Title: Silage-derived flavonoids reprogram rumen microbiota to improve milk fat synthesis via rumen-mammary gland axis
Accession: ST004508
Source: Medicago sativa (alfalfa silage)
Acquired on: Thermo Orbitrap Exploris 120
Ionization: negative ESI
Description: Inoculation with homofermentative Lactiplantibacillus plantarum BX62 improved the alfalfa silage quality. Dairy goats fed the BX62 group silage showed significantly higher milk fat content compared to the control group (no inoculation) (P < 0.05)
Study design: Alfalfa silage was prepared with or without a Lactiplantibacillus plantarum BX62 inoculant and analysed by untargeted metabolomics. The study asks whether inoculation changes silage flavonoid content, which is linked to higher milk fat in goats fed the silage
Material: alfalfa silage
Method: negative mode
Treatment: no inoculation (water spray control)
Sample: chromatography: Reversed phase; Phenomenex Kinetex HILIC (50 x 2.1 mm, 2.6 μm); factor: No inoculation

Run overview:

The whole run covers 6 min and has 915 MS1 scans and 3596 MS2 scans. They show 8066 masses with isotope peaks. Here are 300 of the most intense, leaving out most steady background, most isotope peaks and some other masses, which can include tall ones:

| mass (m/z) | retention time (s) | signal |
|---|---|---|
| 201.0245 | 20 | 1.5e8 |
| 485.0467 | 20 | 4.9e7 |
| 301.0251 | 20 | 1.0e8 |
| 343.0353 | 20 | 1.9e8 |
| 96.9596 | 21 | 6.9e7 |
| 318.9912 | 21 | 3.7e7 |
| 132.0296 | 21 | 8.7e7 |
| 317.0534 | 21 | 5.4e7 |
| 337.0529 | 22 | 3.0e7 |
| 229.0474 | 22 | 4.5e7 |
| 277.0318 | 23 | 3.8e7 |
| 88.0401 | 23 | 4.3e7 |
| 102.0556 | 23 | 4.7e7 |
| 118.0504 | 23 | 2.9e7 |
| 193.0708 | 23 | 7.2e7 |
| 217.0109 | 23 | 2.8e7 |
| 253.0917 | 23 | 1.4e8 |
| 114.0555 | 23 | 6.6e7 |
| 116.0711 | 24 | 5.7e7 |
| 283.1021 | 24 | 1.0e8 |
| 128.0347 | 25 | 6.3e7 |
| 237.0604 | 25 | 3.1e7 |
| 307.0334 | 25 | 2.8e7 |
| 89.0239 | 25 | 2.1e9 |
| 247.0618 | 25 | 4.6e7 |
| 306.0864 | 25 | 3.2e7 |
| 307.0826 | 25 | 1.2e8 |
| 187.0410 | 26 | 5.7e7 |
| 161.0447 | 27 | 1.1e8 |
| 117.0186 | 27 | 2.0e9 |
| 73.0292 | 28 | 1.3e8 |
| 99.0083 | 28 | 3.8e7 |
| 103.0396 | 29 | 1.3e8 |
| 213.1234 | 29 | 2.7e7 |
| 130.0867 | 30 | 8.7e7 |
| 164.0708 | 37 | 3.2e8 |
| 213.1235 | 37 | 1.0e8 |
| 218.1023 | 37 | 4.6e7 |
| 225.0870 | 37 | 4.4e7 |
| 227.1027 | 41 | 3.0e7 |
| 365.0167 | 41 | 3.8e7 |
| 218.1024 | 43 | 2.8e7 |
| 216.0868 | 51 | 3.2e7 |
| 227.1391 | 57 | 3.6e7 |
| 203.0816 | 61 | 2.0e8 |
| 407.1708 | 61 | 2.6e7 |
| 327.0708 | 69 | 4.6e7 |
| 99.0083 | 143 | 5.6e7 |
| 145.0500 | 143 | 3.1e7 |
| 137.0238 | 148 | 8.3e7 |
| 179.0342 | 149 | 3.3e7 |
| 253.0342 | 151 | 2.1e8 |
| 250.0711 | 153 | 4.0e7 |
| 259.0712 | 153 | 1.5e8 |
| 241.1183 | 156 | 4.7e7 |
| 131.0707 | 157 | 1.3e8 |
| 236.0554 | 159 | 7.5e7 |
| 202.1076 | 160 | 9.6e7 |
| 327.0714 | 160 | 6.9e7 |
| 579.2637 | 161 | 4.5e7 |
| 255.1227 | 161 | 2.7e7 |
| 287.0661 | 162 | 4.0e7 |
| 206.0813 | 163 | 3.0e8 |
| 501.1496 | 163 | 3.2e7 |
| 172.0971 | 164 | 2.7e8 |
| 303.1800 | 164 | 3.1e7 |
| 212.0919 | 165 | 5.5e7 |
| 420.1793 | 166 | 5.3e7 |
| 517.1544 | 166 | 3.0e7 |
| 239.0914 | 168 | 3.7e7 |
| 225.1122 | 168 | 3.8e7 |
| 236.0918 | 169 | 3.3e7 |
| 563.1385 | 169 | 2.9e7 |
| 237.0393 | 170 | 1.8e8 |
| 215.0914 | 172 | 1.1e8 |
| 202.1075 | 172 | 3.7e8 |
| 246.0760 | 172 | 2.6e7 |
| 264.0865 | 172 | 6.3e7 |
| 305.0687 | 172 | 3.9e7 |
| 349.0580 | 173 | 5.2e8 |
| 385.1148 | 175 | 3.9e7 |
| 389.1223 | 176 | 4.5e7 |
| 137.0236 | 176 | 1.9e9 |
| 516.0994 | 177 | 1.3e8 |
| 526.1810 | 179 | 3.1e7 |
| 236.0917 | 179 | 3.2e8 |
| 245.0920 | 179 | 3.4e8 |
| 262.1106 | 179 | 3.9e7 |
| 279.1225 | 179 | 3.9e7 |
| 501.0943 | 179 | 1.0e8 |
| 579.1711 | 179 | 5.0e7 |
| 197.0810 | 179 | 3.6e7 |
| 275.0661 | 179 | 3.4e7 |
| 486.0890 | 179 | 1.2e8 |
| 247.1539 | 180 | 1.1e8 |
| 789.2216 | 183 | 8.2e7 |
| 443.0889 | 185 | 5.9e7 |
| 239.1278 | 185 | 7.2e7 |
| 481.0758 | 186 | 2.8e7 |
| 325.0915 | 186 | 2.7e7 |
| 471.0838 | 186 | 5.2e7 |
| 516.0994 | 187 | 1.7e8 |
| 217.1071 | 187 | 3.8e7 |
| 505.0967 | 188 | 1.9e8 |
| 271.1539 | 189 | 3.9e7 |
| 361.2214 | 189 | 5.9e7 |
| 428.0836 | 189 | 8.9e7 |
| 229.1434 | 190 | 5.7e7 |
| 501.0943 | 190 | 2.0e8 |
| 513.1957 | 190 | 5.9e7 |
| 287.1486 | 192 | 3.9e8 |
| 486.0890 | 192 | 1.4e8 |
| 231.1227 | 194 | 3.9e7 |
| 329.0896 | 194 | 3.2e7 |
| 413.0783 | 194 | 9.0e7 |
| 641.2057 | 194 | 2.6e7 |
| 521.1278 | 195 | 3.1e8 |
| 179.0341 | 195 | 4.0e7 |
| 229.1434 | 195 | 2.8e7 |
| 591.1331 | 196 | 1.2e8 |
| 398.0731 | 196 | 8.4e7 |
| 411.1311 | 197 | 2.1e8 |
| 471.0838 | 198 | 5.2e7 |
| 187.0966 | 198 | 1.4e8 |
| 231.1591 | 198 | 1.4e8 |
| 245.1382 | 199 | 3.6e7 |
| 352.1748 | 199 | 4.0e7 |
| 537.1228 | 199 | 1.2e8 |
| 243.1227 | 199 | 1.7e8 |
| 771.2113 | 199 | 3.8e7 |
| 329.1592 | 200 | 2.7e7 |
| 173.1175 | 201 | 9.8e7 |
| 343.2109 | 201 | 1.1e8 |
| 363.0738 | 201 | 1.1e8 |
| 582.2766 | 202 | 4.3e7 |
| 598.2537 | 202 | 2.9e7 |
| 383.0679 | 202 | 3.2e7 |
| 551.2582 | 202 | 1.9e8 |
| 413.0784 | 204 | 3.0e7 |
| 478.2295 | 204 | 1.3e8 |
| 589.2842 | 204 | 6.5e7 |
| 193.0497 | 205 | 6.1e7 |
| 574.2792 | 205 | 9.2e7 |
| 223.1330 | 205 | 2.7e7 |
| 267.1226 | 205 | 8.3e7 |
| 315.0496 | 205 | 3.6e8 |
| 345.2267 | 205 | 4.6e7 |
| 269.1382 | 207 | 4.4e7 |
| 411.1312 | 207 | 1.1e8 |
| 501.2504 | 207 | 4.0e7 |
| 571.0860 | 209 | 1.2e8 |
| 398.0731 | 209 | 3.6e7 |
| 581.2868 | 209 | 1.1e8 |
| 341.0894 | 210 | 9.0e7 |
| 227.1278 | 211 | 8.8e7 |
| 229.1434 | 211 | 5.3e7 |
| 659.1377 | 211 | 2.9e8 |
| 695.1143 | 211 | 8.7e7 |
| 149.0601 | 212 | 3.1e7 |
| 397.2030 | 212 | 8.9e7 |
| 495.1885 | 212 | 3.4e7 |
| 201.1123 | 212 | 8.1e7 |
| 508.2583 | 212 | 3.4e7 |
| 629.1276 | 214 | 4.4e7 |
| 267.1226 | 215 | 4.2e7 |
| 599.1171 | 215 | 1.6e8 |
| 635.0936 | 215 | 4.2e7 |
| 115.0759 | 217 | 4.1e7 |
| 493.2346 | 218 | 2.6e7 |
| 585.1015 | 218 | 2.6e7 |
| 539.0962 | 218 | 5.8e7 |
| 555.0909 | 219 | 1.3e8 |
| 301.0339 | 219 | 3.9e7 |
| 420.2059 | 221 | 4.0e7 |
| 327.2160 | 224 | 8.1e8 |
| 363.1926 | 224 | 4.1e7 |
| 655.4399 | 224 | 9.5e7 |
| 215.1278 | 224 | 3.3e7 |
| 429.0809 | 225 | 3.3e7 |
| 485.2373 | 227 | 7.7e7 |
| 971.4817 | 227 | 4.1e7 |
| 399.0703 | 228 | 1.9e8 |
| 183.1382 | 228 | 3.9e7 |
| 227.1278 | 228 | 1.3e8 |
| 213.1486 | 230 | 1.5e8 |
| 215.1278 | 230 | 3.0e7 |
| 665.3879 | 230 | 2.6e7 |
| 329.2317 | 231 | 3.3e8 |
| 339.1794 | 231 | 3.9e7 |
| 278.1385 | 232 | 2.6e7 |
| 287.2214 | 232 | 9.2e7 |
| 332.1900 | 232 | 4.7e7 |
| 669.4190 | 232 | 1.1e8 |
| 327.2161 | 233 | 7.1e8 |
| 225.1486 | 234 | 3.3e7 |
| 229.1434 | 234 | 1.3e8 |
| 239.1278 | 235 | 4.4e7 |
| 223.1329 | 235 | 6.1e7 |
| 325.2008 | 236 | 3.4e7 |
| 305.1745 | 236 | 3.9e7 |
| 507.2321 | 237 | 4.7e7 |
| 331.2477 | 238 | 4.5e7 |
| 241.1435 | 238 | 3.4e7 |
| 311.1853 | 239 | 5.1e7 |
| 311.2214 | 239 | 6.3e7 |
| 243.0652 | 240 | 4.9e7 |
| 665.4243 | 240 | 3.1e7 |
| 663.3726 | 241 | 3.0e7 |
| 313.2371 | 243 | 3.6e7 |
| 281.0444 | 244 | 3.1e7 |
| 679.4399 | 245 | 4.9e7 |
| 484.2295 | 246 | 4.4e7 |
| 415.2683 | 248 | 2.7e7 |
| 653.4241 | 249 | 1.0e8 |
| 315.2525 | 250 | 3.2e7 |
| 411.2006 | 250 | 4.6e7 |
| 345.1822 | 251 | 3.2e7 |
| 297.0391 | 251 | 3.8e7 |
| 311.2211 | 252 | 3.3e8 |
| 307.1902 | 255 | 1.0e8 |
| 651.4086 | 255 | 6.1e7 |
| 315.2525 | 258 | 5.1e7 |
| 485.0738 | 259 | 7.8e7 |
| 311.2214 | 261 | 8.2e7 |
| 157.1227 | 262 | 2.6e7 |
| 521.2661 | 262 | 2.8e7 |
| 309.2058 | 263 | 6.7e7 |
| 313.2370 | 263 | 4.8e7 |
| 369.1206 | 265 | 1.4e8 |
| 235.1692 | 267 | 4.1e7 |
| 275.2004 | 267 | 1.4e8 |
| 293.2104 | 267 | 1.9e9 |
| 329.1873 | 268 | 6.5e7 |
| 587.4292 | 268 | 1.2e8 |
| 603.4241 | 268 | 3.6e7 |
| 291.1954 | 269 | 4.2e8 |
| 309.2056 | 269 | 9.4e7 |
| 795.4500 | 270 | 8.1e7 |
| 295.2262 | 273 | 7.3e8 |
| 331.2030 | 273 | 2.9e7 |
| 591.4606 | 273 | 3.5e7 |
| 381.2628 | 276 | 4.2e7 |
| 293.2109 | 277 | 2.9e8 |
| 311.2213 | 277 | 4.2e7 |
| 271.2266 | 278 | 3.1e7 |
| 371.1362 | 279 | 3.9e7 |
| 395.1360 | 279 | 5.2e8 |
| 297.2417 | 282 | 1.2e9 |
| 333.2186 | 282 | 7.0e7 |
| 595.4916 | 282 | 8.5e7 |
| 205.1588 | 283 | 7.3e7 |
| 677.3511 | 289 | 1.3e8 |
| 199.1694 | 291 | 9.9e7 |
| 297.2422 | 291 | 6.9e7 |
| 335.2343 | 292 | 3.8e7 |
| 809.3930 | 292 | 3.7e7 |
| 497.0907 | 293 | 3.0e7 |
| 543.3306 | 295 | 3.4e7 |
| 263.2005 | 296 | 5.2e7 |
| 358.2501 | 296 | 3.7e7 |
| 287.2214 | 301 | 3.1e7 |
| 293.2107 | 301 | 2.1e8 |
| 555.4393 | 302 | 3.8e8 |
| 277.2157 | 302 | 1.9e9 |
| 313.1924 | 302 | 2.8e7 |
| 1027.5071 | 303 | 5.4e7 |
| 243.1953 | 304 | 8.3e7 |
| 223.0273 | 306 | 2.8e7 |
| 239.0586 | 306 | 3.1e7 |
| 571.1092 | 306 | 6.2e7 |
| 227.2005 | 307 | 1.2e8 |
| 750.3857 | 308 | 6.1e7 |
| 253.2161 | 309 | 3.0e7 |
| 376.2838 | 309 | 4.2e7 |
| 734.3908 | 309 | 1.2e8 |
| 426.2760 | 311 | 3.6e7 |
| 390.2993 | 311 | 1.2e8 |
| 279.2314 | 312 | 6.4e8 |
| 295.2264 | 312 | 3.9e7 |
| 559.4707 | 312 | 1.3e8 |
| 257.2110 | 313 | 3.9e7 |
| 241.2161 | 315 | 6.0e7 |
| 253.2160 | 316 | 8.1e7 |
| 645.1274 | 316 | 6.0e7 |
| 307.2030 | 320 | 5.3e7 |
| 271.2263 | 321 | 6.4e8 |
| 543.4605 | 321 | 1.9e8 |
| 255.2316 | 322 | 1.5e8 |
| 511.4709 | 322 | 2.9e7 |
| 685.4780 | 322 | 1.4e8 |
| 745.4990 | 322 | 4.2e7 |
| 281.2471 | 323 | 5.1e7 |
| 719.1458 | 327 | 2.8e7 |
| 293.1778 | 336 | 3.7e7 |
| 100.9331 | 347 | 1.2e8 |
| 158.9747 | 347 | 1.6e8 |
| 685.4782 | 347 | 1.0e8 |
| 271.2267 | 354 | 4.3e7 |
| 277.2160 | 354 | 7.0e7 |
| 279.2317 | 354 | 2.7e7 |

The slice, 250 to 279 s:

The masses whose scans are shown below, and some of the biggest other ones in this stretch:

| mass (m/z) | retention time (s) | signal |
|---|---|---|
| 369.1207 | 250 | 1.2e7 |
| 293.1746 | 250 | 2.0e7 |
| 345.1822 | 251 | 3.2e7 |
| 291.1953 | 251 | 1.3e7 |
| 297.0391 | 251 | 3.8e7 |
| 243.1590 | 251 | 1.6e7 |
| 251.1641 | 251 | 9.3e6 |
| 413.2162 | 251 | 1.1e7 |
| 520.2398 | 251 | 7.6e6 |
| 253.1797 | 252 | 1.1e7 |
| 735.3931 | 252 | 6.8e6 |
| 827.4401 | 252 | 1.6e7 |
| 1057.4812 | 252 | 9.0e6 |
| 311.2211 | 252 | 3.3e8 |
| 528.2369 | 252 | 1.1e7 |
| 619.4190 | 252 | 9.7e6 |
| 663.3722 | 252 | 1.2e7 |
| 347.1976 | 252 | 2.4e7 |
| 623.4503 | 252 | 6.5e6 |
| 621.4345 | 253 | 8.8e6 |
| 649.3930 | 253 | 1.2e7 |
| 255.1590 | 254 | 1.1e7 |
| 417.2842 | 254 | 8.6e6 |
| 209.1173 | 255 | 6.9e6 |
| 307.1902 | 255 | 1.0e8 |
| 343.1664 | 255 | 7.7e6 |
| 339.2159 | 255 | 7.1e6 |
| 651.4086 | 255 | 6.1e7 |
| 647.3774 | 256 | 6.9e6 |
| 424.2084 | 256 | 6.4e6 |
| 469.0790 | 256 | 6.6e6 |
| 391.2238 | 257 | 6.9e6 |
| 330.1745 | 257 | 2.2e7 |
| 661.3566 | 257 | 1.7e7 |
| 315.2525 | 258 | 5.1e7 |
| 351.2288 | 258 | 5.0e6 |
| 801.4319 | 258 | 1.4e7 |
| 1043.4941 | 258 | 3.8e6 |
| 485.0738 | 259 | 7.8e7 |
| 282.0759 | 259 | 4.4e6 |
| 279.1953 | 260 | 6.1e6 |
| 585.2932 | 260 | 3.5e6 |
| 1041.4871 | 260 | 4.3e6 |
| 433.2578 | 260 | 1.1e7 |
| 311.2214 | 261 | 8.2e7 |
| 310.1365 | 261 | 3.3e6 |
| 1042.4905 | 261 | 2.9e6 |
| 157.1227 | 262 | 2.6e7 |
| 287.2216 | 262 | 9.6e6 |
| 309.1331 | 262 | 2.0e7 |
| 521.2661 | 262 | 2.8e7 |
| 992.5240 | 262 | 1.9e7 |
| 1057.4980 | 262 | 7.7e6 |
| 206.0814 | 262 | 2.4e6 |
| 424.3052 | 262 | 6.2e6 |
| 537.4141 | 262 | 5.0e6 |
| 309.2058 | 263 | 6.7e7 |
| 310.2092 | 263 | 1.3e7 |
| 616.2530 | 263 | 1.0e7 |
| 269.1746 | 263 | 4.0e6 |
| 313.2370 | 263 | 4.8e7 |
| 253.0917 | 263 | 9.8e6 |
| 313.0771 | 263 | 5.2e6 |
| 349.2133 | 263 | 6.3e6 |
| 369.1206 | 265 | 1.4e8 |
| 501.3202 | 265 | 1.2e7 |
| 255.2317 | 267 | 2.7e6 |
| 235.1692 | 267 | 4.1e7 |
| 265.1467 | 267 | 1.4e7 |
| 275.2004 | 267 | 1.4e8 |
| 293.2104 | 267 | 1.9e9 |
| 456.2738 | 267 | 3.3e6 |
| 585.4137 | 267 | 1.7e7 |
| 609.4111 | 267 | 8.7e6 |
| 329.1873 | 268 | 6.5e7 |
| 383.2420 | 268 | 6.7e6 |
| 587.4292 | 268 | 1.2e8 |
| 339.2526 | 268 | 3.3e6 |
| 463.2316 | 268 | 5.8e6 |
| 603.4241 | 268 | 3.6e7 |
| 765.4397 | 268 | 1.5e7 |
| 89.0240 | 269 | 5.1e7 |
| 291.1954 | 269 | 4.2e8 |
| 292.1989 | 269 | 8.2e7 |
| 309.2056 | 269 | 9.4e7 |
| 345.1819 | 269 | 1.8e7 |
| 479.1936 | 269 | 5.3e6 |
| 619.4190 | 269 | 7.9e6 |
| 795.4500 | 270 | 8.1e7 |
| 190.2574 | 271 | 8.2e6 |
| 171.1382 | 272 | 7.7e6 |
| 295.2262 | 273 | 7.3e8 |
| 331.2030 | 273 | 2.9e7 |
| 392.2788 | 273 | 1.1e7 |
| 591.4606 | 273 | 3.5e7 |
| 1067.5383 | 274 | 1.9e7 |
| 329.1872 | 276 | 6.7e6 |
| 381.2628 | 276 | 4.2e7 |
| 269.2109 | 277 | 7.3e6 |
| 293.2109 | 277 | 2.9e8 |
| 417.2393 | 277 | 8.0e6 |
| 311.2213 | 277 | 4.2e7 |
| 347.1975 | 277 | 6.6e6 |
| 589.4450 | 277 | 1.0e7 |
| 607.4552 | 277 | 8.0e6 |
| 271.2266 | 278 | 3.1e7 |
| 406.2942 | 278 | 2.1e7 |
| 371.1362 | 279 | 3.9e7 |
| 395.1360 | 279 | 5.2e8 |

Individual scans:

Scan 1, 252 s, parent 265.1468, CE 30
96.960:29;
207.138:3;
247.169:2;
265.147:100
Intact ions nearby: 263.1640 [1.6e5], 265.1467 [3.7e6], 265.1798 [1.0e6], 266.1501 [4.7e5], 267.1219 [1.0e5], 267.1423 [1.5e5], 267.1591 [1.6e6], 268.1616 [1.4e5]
Ion C12H25O4S-, likely [M-H]- of C12H26O4S; structure open. Class: Organic sulfuric acids and derivatives.
Peak assignments: 96.960 = HO4S-; 265.147 = C12H25O4S- precursor

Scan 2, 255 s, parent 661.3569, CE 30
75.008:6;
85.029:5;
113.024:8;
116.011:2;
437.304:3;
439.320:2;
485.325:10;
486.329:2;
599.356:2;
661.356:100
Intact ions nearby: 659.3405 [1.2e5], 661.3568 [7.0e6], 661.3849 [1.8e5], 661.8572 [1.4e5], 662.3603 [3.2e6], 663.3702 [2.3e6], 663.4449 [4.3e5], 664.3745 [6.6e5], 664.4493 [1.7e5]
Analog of Olean-12-en-28-oic acid, 3-(beta-D-glucopyranuronosyloxy)-23-hydroxy-, (3beta,5xi,9xi,18xi)- (CC1(C)CCC2(C(=O)O)CCC3(C)C(=CCC4C5(C)CCC(OC6OC(C(=O)O)C(O)C(O)C6O)C(C)(CO)C5CCC43C)C2C1); mass difference +13.9793, +O -H2. Formula C36H54O11, [M-H]-. Reads as CH2 oxidized to a carbonyl. The scaffold is a hypothesis.
Peak assignments: 75.008 = C2H3O3-; 85.029 = C4H5O2-; 113.024 = C5H5O3-; 437.304 = C29H41O3-; 439.320 = C29H43O3-; 485.325 = C30H45O5-; 661.356 = C36H53O11- precursor

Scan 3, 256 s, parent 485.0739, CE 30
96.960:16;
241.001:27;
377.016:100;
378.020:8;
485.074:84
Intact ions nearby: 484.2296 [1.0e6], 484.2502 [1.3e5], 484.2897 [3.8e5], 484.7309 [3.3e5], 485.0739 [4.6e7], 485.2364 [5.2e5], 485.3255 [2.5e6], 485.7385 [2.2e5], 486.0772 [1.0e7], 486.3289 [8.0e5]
Ion C20H21O12S-, likely [M-H]- of C20H22O12S; structure open.
Peak assignments: 96.960 = HO4S-; 241.001 = C6H9O8S-; 377.016 = C13H13O11S-; 485.074 = C20H21O12S- precursor

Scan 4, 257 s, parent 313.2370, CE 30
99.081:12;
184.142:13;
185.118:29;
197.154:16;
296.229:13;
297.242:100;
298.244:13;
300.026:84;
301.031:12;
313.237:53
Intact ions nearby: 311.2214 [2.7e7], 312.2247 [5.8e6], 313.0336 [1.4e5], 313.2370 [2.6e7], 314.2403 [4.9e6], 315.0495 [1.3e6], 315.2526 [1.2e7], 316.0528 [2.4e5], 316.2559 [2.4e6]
Composition C18H33O4-; not identified further.

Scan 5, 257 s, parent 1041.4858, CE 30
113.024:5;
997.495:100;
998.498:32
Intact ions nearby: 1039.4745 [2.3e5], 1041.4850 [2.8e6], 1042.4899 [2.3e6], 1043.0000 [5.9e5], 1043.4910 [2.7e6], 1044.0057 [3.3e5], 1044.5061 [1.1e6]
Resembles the [M-H]- spectrum of 3-(4'O-Malonyl)Rha(1-2)Gal(1-2)GluA-Soyasaponenol B( NMR) (CC1OC(OC2C(OC3C(OC4CCC5(C)C(CCC6(C)C5CC=C5C7CC(C)(C)CC(O)C7(C)CCC56C)C4(C)CO)OC(C(=O)O)C(O)C3O)OC(CO)C(O)C2O)C(O)C(O)C1OC(=O)CC(=O)O, m/z 1027.5119); the precursor differs by +O -H2. That gives C51H78O22 ([M-H]-). Suggests CH2 oxidized to a carbonyl. The formula is firmer than the structure.
Peak assignments: 113.024 = C5H5O3-; 997.495 = C50H77O20- loss of CO2

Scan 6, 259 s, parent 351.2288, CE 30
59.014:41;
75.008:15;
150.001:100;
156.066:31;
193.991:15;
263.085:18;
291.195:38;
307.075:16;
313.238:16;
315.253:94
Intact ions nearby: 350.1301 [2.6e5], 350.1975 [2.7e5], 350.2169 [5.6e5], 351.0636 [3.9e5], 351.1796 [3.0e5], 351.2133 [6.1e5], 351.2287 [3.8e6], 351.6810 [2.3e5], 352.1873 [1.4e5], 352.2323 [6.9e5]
Best ion formula, uncertain: C18H36ClO4-. This ion alone may not settle the call.

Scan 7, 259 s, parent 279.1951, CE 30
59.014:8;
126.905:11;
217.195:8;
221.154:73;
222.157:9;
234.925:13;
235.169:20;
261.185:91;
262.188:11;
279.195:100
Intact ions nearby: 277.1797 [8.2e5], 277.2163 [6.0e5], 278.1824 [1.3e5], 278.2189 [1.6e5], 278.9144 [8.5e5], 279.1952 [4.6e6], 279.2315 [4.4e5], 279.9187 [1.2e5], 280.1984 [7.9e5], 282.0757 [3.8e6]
Composition C17H27O3-; not identified further. Class: Fatty Acyls.
Peak assignments: 59.014 = C2H3O2-; 217.195 = C16H25- loss of CH2O3; 221.154 = C14H21O2- loss of C3H6O; 235.169 = C15H23O2- loss of C2H4O; 261.185 = C17H25O2- loss of H2O; 279.195 = C17H27O3- precursor

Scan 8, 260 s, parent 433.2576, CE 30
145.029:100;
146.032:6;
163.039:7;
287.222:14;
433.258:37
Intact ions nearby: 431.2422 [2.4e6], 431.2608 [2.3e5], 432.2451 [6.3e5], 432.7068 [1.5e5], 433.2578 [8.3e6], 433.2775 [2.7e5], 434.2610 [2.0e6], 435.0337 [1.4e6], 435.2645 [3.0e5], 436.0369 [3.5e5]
Ion C25H37O6-, likely [M-H]- of C25H38O6; structure open.
Possible structures for C25H38O6 [M-H]- (probability): O=C(O)CCCCCCCC(O)CCCCCCCOC(=O)C=Cc1ccc(O)cc1 (in silico) (0.04); O=C(O)CCCCCCCCC(O)CCCCCCOC(=O)C=Cc1ccc(O)cc1 (in silico) (0.04); O=C(O)CCCCCCCCC(CCCCCCO)OC(=O)C=Cc1ccc(O)cc1 (in silico) (0.03); not listed (0.89)
Peak assignments: 145.029 = C9H5O2-; 163.039 = C9H7O3-; 287.222 = C16H31O4-; 433.258 = C25H37O6- precursor

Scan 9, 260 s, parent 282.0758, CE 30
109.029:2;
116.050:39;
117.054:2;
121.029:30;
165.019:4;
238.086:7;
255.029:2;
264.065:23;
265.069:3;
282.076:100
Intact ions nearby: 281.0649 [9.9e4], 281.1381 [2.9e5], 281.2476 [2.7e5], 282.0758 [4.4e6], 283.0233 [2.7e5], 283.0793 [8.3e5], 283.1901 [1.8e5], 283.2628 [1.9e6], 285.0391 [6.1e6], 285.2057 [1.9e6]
Ion C16H12NO4-, likely [M-H]- of C16H13NO4; structure open.
Peak assignments: 109.029 = C6H5O2-; 116.050 = C8H6N-; 121.029 = C7H5O2-; 165.019 = C8H5O4-; 238.086 = C15H12NO2- loss of CO2; 264.065 = C16H10NO3- loss of H2O; 282.076 = C16H12NO4- precursor

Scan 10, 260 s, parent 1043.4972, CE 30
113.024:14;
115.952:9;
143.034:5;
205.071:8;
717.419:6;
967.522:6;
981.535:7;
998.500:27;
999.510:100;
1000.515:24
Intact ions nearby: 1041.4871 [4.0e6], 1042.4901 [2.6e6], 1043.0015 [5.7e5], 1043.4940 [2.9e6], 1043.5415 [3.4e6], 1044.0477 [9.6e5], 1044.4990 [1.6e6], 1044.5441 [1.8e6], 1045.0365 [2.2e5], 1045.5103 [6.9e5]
Ion C51H79O22-, likely [M-H]- of C51H80O22; structure open. Class: Prenol lipids.
Peak assignments: 113.024 = C5H5O3-; 143.034 = C6H7O4-; 205.071 = C8H13O6-; 717.419 = C40H61O11-; 999.510 = C50H79O20- loss of CO2

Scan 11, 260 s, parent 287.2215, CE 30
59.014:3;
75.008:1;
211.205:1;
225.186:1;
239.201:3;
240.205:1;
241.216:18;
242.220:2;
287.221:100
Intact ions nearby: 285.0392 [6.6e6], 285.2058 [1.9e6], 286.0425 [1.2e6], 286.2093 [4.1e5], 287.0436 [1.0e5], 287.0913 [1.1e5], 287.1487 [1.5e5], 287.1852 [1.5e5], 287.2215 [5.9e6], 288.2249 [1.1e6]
Composition C16H31O4-; not identified further. Class: Fatty Acyls.
Peak assignments: 59.014 = C2H3O2-; 75.008 = C2H3O3-; 211.205 = C14H27O- loss of C2H4O3; 225.186 = C14H25O2- loss of C2H6O2; 239.201 = C15H27O2- loss of CH4O2; 241.216 = C15H29O2- loss of CH2O2; 287.221 = C16H31O4- precursor

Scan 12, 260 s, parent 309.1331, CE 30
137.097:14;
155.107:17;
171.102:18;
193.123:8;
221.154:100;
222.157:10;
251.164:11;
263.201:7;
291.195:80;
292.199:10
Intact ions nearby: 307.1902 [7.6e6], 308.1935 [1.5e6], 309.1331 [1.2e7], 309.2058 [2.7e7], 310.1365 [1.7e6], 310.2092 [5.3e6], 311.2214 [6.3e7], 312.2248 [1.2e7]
Best ion formula, uncertain: C16H21O6-. The spectrum may be mixed.
Peak assignments: 137.097 = C9H13O-; 155.107 = C9H15O2-; 171.102 = C9H15O3-; 193.123 = C12H17O2-; 221.154 = C14H21O2- loss of C2O4

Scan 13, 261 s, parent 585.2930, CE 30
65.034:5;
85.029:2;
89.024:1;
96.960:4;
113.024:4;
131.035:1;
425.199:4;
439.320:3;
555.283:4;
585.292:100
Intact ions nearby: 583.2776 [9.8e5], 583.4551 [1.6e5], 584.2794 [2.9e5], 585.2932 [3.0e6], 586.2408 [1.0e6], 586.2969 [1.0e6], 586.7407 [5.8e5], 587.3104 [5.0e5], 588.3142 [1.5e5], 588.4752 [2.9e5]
Precursor loses CH2O to 555.283. Fragments with one fitting formula: 131.035 C5H7O4-, 113.024 C5H5O3-, 89.024 C3H5O3-, 85.029 C4H5O2-. Commonly read as 113.024 (hexuronic acid or hexose fragment), 89.024 (lactate), though other structures fit. No formula scored well. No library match.

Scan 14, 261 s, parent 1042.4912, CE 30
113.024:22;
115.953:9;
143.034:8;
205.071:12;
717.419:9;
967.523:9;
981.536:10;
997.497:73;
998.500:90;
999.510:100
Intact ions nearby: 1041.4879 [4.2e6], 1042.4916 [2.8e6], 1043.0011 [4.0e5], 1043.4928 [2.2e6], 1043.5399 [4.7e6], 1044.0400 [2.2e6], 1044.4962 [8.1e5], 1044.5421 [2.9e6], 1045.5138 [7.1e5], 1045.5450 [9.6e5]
Composition C51H77O22-; not identified further. What was isolated is the M+1 isotope of that ion.

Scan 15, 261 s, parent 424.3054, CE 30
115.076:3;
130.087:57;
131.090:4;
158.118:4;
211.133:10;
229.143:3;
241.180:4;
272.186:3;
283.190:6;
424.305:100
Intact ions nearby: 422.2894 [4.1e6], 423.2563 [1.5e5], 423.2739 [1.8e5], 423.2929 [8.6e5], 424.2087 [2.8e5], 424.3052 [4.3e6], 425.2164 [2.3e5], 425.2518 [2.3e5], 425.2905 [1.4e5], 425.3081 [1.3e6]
Ion C24H42NO5-, likely [M-H]- of C24H43NO5; structure open.
Peak assignments: 115.076 = C6H11O2-; 130.087 = C6H12NO2-; 158.118 = C8H16NO2-; 211.133 = C12H19O3-; 229.143 = C12H21O4-; 241.180 = C14H25O3-; 272.186 = C14H26NO4-; 283.190 = C16H27O4-; 424.305 = C24H42NO5- precursor

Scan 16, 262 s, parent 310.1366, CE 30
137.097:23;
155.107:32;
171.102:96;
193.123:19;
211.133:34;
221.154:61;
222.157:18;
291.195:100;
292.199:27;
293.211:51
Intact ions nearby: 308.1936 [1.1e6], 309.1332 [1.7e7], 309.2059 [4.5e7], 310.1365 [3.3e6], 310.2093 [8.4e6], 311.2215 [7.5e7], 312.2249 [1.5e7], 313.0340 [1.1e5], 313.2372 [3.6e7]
Fragments with one fitting formula: 171.102 C9H15O3-, 155.107 C9H15O2-. No formula scored well. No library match. The spectrum may be mixed.

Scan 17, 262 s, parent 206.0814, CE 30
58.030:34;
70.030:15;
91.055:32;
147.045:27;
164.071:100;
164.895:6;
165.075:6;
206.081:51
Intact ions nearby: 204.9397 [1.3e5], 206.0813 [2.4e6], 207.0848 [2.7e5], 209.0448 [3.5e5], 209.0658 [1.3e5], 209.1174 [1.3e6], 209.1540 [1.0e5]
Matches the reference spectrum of N-acetylphenylalanine. Formula C11H13NO3, ion [M-H]-, structure CC(=O)NC(Cc1ccccc1)C(=O)O.
Peak assignments: 58.030 = C2H4NO-; 70.030 = C3H4NO-; 91.055 = C7H7- (*Cc1ccccc1); 147.045 = C9H7O2- (*C(Cc1ccccc1)C(=O)O); 164.071 = C9H10NO2- loss of C2H2O; 206.081 = C11H12NO3- precursor

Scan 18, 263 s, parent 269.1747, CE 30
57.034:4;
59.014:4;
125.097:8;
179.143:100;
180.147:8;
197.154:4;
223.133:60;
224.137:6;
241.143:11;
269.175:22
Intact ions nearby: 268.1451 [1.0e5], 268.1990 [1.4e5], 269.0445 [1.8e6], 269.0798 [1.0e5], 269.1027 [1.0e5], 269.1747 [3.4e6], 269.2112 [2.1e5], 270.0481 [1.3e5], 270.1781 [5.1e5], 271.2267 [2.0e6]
Ion C15H25O4-, likely [M-H]- of C15H26O4; structure open.
Peak assignments: 57.034 = C3H5O-; 59.014 = C2H3O2-; 125.097 = C8H13O-; 179.143 = C12H19O- loss of C3H6O3; 197.154 = C12H21O2- loss of C3H4O2; 223.133 = C13H19O3- loss of C2H6O; 241.143 = C13H21O4- loss of C2H4; 269.175 = C15H25O4- precursor

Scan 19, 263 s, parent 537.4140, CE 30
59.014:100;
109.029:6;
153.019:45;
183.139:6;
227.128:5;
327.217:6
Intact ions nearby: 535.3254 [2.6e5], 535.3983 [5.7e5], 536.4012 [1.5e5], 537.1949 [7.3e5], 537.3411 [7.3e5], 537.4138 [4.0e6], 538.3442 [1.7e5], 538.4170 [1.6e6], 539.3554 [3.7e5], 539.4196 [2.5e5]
Fragments with one fitting formula: 109.029 C6H5O2-, 59.014 C2H3O2-. No formula scored well. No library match.

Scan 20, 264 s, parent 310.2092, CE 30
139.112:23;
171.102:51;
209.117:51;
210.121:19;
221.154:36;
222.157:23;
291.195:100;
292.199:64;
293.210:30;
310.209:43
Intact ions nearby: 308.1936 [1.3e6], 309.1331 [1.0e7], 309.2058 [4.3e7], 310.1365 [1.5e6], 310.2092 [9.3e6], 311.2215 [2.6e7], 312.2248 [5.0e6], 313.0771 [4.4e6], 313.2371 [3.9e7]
Ion C18H29O4-, likely [M-H]- of C18H30O4; structure open. What was isolated is the M+1 isotope of that ion.

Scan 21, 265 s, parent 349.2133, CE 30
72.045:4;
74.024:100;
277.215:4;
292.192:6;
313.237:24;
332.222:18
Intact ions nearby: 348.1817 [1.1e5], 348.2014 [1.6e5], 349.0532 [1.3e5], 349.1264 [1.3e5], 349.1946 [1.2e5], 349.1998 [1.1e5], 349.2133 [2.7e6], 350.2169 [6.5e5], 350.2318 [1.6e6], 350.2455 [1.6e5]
Composition C18H34ClO4-; not identified further. This scan alone may not settle the call. Much of the strong signal is not assigned to this ion.

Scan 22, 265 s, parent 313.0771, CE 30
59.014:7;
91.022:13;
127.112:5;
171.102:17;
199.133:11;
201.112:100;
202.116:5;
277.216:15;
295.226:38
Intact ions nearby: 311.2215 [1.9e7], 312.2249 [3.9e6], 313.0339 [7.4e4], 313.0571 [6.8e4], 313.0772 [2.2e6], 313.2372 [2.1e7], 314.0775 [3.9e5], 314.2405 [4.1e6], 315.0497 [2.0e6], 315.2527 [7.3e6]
Fragments with one fitting formula: 59.014 C2H3O2-. No formula scored well. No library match. The spectrum may be mixed.

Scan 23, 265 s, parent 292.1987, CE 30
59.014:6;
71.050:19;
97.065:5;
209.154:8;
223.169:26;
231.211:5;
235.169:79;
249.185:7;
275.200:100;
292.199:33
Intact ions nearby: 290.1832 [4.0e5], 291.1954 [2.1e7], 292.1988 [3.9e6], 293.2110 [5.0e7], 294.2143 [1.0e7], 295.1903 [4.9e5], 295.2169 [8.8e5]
Fragments with one fitting formula: 97.065 C6H9O-, 71.050 C4H7O-, 59.014 C2H3O2-. No formula scored well. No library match.

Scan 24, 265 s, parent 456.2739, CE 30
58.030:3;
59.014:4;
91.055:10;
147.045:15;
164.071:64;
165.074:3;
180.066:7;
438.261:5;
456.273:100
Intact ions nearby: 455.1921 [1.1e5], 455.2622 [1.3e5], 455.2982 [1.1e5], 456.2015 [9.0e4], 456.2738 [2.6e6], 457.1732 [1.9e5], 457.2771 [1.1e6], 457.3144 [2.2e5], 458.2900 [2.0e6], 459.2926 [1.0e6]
Ion C27H38NO5-, likely [M-H]- of C27H39NO5; structure open. Class: Carboxylic acids and derivatives.
Peak assignments: 58.030 = C2H4NO-; 59.014 = C2H3O2-; 91.055 = C7H7-; 147.045 = C9H7O2-; 164.071 = C9H10NO2-; 180.066 = C9H10NO3-; 456.273 = C27H38NO5- precursor

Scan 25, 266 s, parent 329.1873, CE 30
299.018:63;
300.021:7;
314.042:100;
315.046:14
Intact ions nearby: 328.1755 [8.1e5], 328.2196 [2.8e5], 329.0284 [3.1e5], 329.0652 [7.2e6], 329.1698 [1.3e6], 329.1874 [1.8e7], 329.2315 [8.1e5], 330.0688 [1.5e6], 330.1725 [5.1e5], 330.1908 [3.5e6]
Composition C18H30ClO3-; not identified further. This ion alone may not settle the call. Much of the strong signal is not assigned to this ion.

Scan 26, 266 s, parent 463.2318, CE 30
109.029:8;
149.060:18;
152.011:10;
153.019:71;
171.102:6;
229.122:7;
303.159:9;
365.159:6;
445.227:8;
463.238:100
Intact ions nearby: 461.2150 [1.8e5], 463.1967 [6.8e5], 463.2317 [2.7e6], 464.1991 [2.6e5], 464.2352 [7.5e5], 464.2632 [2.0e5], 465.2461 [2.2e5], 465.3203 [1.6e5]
Candidate ion formulas, none certain: C25H35O8-, score 0.87. If right, neutral C25H36O8, [M-H]-. If C25H35O8-: peaks explained: 365.159 C19H25O7-, 303.159 C18H23O4-, 229.122 C15H17O2-, 171.102 C9H15O3-, 153.019 C7H5O4-, 149.060 C9H9O2-, 109.029 C6H5O2-. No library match.

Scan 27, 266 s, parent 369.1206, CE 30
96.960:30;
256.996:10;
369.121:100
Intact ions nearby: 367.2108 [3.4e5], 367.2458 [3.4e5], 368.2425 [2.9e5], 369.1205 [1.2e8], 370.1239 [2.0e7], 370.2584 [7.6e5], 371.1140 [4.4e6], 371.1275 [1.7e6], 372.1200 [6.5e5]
Best ion formula, uncertain: C14H25O9S-.
Peak assignments: 96.960 = HO4S-; 256.996 = C6H9O9S-; 369.121 = C14H25O9S- precursor

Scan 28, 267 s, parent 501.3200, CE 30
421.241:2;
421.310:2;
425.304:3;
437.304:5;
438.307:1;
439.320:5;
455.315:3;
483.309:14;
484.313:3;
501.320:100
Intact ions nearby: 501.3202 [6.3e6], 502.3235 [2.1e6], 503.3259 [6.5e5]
Composition C30H45O6-; not identified further.
Peak assignments: 421.310 = C29H41O2- loss of CH4O4; 425.304 = C28H41O3- loss of C2H4O3; 437.304 = C29H41O3- loss of CH2O2 + H2O; 439.320 = C29H43O3- loss of CH2O3; 455.315 = C29H43O4- loss of CH2O2; 483.309 = C30H43O5- loss of H2O; 501.320 = C30H45O6- precursor

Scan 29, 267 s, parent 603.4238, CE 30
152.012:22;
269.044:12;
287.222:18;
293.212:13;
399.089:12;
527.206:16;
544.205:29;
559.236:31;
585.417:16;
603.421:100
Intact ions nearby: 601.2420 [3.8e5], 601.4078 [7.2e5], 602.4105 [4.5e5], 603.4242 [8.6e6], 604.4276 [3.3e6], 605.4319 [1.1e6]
Best ion formula, uncertain: C36H59O7-.

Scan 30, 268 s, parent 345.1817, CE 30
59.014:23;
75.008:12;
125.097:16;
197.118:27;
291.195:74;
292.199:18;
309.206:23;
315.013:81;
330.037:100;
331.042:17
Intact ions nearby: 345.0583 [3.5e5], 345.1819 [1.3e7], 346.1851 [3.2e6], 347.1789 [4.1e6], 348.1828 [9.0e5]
Composition C18H30ClO4-; not identified further. This ion alone may not settle the call.

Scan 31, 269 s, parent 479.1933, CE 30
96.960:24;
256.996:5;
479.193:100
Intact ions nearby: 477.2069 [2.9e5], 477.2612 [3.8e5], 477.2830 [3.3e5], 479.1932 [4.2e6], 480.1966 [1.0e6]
Ion C21H35O10S-, likely [M-H]- of C21H36O10S; structure open.
Peak assignments: 96.960 = HO4S-; 256.996 = C6H9O9S-; 479.193 = C21H35O10S- precursor

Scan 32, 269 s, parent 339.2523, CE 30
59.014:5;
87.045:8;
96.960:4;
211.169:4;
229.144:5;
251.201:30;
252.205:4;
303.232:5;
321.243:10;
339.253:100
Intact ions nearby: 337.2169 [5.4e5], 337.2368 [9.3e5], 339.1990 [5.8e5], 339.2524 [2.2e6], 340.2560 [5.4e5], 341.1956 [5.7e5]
Composition C20H35O4-; not identified further.
Peak assignments: 59.014 = C2H3O2-; 87.045 = C4H7O2-; 211.169 = C13H23O2-; 229.144 = C12H21O4-; 251.201 = C16H27O2- loss of C4H8O2; 303.232 = C20H31O2- loss of 2 H2O; 321.243 = C20H33O3- loss of H2O; 339.253 = C20H35O4- precursor

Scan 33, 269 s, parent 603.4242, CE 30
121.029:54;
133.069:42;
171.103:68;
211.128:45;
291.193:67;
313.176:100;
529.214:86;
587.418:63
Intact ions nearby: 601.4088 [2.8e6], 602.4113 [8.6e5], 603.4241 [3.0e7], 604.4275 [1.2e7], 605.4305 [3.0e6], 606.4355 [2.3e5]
Best ion formula, uncertain: C36H59O7-. This scan alone may not settle the call. Much of the strong signal is not assigned to this ion.

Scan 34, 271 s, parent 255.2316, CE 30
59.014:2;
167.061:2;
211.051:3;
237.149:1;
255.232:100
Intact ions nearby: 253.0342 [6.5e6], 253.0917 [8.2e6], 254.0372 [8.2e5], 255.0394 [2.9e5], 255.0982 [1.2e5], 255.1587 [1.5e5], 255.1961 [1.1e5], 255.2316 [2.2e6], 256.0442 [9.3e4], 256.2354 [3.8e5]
Ion C16H31O2-, likely [M-H]- of C16H32O2; structure open.

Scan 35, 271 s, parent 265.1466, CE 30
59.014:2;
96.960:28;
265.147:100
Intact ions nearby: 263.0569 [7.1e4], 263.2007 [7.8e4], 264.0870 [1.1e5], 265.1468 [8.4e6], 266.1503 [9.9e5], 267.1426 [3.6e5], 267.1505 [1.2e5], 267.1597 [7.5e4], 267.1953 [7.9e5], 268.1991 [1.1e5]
[M-H]- of C12H26O4S; probably Dodecyl sulfate, CCCCCCCCCCCCOS(=O)(=O)O or a near isomer. Class: Organic sulfuric acids and derivatives.
Peak assignments: 59.014 = C2H3O2-; 96.960 = HO4S-; 265.147 = C12H25O4S- precursor

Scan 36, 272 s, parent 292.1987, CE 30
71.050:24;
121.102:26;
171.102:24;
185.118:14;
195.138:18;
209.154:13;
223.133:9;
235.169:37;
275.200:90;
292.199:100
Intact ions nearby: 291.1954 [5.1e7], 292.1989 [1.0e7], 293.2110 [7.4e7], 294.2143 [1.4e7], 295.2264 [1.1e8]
Fragments with one fitting formula: 121.102 C9H13-, 71.050 C4H7O-. No formula scored well. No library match.

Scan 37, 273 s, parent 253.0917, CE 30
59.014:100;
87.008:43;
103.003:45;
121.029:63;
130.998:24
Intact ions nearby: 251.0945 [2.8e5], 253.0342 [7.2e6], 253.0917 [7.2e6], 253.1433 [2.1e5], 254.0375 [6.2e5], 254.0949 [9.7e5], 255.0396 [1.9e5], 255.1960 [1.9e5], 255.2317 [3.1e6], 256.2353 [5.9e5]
Composition C9H17O8-; not identified further.
Possible structures for C7H14O6 [M+CH3COO]- (probability): Quebrachitol, COC1C(O)C(O)C(O)C(O)C1O (0.10); Methyl beta-galactoside, COC1OC(CO)C(O)C(O)C1O (0.04); not listed (0.86)
Peak assignments: 59.014 = C2H3O2-; 87.008 = C3H3O3-; 103.003 = C3H3O4-; 121.029 = C7H5O2-; 130.998 = C4H3O5-

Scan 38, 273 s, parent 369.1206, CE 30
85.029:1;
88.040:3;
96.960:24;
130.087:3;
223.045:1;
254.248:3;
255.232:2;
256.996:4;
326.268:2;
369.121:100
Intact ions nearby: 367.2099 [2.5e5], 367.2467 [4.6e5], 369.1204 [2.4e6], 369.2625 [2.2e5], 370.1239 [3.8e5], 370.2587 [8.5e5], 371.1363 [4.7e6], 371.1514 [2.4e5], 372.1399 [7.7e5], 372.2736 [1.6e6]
Fragments with one fitting formula: 130.087 C6H12NO2-, 88.040 C3H6NO2-, 85.029 C4H5O2-. Candidate ion formulas, none certain: C14H25O9S-, score 0.42. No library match.

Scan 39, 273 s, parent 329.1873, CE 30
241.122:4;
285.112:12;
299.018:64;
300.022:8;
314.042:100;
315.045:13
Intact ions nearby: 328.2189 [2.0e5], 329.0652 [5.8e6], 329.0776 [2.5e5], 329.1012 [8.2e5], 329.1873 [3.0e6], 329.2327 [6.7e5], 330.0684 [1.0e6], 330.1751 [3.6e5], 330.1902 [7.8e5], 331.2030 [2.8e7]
Composition C18H30ClO3-; not identified further. This ion alone may not settle the call. Much of the strong signal is not assigned to this ion. The spectrum may be mixed.

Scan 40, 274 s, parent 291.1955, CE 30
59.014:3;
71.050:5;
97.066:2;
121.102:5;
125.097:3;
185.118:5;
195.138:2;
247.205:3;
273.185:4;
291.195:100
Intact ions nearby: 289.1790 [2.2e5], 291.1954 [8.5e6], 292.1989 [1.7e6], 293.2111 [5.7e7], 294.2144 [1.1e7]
Composition C18H27O3-; not identified further. Class: Fatty Acyls.
Peak assignments: 59.014 = C2H3O2-; 71.050 = C4H7O-; 97.066 = C6H9O-; 121.102 = C9H13-; 125.097 = C8H13O-; 185.118 = C10H17O3-; 195.138 = C12H19O2- loss of C6H8O; 247.205 = C17H27O- loss of CO2; 273.185 = C18H25O2- loss of H2O; 291.195 = C18H27O3- precursor

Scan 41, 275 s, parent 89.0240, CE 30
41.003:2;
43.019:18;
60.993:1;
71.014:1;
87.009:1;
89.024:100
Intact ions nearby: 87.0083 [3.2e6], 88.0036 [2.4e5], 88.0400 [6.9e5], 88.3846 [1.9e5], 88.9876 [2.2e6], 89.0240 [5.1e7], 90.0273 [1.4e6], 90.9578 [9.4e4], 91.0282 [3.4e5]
Composition C3H5O3-; not identified further.
Peak assignments: 41.003 = C2HO- loss of CH4O2; 43.019 = C2H3O- loss of CH2O2; 60.993 = CHO3- loss of C2H4; 71.014 = C3H3O2- loss of H2O; 89.024 = C3H5O3- precursor

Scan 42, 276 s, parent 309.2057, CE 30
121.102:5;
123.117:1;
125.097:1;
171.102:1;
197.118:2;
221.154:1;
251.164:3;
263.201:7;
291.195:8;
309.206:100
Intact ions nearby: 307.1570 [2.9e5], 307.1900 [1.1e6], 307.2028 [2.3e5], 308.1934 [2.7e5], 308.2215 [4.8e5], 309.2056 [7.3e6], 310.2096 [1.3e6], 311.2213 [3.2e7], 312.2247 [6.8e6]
Elutes with scan 30, and together they fit one molecule, C18H30O4, as [M+Cl]- there and [M-H]- here. So this ion is probably C18H29O4-.
Peak assignments: 121.102 = C9H13-; 123.117 = C9H15-; 125.097 = C8H13O-; 171.102 = C9H15O3-; 197.118 = C11H17O3-; 221.154 = C14H21O2- loss of C4H8O2; 251.164 = C15H23O3- loss of C3H6O; 263.201 = C17H27O2- loss of CH2O2; 291.195 = C18H27O3- loss of H2O; 309.206 = C18H29O4- precursor

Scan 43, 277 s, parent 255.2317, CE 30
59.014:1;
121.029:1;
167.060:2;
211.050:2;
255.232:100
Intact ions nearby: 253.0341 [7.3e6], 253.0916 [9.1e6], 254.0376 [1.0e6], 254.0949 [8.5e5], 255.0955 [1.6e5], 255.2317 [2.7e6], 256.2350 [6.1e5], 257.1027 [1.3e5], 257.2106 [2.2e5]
Composition C16H31O2-; not identified further. May be an in-source fragment.

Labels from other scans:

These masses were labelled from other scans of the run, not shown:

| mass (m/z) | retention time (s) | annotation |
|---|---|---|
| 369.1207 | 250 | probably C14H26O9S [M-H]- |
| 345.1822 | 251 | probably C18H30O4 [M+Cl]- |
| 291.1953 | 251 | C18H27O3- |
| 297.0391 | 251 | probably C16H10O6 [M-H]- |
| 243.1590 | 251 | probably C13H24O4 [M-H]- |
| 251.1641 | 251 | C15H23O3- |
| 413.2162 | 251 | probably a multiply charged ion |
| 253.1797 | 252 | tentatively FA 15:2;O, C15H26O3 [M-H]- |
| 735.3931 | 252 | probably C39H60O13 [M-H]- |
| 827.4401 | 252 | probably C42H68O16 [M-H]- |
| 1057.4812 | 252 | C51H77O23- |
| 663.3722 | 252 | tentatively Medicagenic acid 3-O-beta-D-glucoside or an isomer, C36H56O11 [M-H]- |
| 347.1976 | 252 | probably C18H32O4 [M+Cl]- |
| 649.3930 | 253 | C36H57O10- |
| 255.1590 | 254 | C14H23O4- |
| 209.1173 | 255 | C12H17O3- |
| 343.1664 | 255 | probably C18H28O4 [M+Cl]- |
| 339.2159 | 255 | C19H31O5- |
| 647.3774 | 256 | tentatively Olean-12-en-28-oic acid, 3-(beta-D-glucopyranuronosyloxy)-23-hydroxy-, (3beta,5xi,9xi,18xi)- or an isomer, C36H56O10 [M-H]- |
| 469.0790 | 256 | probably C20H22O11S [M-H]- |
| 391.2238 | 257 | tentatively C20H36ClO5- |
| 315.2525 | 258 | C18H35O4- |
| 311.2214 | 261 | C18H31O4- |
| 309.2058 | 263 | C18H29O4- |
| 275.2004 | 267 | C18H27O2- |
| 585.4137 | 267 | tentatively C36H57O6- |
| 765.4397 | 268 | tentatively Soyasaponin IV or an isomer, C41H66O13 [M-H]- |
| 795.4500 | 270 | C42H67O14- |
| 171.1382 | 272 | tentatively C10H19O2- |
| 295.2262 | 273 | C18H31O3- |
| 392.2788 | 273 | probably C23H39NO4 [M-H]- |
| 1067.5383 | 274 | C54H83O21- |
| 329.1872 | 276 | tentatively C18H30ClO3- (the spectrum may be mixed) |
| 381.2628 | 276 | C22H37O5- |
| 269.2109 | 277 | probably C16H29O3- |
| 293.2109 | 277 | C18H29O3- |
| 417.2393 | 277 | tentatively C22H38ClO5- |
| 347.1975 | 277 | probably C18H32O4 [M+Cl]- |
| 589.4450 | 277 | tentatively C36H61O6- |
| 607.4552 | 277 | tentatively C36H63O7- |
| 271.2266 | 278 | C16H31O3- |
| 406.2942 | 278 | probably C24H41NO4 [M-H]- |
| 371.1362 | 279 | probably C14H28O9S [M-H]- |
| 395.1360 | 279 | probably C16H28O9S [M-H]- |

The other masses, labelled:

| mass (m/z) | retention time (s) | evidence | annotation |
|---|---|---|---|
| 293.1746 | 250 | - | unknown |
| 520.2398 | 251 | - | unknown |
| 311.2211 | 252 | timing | probably [M-H]- of the molecule that gives 347.1976 (C18H32O4) |
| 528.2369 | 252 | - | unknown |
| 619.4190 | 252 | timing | probably [2M-H]- of the molecule that gives 345.1822 (C18H30O4) |
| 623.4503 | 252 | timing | probably [2M-H]- of the molecule that gives 347.1976 (C18H32O4) |
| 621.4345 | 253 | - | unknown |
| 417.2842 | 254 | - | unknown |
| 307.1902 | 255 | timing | probably [M-H]- of the molecule that gives 343.1664 (C18H28O4) |
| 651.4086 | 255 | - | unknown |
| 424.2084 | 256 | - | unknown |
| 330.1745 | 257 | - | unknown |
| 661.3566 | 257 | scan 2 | probably C36H54O11 [M-H]- |
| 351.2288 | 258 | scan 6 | tentatively C18H36ClO4- |
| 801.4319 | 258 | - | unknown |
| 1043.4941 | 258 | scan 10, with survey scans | probably an isotope peak of 1041.4871, and not the ion that its scan alone suggests |
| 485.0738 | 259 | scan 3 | probably C20H22O12S [M-H]- |
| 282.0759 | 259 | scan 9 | probably C16H13NO4 [M-H]- |
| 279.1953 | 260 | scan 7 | C17H27O3- |
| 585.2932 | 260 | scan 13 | unknown |
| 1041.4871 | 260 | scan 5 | probably C51H78O22 [M-H]- |
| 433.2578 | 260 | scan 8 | probably C25H38O6 [M-H]- |
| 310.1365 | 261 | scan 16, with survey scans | probably an isotope peak of 309.1331 |
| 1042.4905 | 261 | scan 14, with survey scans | probably an isotope peak of 1041.4871 |
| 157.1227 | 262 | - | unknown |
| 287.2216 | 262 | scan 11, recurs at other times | C16H31O4- (perhaps background, or a peak's tail) |
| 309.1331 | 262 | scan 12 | tentatively C16H21O6- (the spectrum may be mixed) |
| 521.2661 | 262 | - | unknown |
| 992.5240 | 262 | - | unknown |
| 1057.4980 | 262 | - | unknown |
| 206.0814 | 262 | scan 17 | putatively N-acetylphenylalanine, C11H13NO3 [M-H]- |
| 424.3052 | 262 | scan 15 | probably C24H43NO5 [M-H]- |
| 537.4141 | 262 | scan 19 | unknown |
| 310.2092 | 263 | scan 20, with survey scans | probably an isotope peak of 309.2058 |
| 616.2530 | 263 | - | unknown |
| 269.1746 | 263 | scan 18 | probably C15H26O4 [M-H]- |
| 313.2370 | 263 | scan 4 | probably C18H33O4- |
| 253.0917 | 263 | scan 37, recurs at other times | C9H17O8- (perhaps background, or a peak's tail) |
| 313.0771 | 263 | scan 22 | unknown |
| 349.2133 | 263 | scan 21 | probably C18H34ClO4- (the spectrum may be mixed) |
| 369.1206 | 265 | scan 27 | tentatively C14H25O9S- |
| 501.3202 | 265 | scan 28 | C30H45O6- |
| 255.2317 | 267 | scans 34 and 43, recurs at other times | probably C16H32O2 [M-H]- (perhaps background, or a peak's tail) |
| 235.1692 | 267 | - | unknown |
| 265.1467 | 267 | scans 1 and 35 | likely Dodecyl sulfate or an isomer, C12H26O4S [M-H]-, usually a lab contaminant |
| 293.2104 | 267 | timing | probably [M-H]- of the molecule that gives 329.1873 (C18H30O3) |
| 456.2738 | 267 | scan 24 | probably C27H39NO5 [M-H]- |
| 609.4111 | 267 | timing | probably [2M+Na-2H]- of the molecule that gives 329.1873 (C18H30O3) |
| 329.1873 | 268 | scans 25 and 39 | probably C18H30ClO3- (the spectrum may be mixed), which with 293.2104, 587.4292 and 609.4111 fits [M+Cl]- of C18H30O3 |
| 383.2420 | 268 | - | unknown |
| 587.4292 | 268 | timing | probably [2M-H]- of the molecule that gives 329.1873 (C18H30O3) |
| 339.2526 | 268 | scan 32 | C20H35O4- |
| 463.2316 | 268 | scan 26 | unknown |
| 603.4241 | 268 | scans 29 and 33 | tentatively C36H59O7- |
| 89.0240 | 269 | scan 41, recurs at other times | C3H5O3- (perhaps background, or a peak's tail) |
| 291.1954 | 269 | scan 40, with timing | probably [M-H-H2O]- of the molecule that gives 309.2056 (C18H30O4) |
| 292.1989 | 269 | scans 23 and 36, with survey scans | probably an isotope peak of 291.1954 |
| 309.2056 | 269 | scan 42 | C18H29O4-, which with 345.1819, 291.1954 and 619.4190 fits [M-H]- of C18H30O4 |
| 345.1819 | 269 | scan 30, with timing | probably [M+Cl]- of the molecule that gives 309.2056 (C18H30O4) |
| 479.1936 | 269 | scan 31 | probably C21H36O10S [M-H]- |
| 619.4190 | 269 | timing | probably [2M-H]- of the molecule that gives 309.2056 (C18H30O4) |
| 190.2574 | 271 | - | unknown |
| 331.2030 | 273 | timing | probably [M+Cl]- of the molecule that gives 295.2262 (C18H32O3) |
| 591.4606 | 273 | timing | probably [2M-H]- of the molecule that gives 295.2262 (C18H32O3) |
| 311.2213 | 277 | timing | probably [M-H]- of the molecule that gives 347.1975 (C18H32O4) |

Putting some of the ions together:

- At 251 s, 2 masses probably come from one molecule, C18H30O4: 345.1822 [M+Cl]- and 619.4190 [2M-H]-.
- At 252 s, 3 masses probably come from one molecule, C18H32O4: 347.1976 [M+Cl]-, 311.2211 [M-H]- and 623.4503 [2M-H]-.
- At 255 s, 2 masses probably come from one molecule, C18H28O4: 343.1664 [M+Cl]- and 307.1902 [M-H]-.
- At 268 s, 4 masses probably come from one molecule, C18H30O3: 329.1873 [M+Cl]-, 293.2104 [M-H]-, 587.4292 [2M-H]- and 609.4111 [2M+Na-2H]-.
- At 269 s, 4 masses probably come from one molecule, C18H30O4: 309.2056 [M-H]-, 345.1819 [M+Cl]-, 291.1954 [M-H-H2O]- and 619.4190 [2M-H]-.
- At 273 s, 3 masses probably come from one molecule, C18H32O3: 295.2262 [M-H]-, 331.2030 [M+Cl]- and 591.4606 [2M-H]-.
- At 277 s, 2 masses probably come from one molecule, C18H32O4: 347.1975 [M+Cl]- and 311.2213 [M-H]-.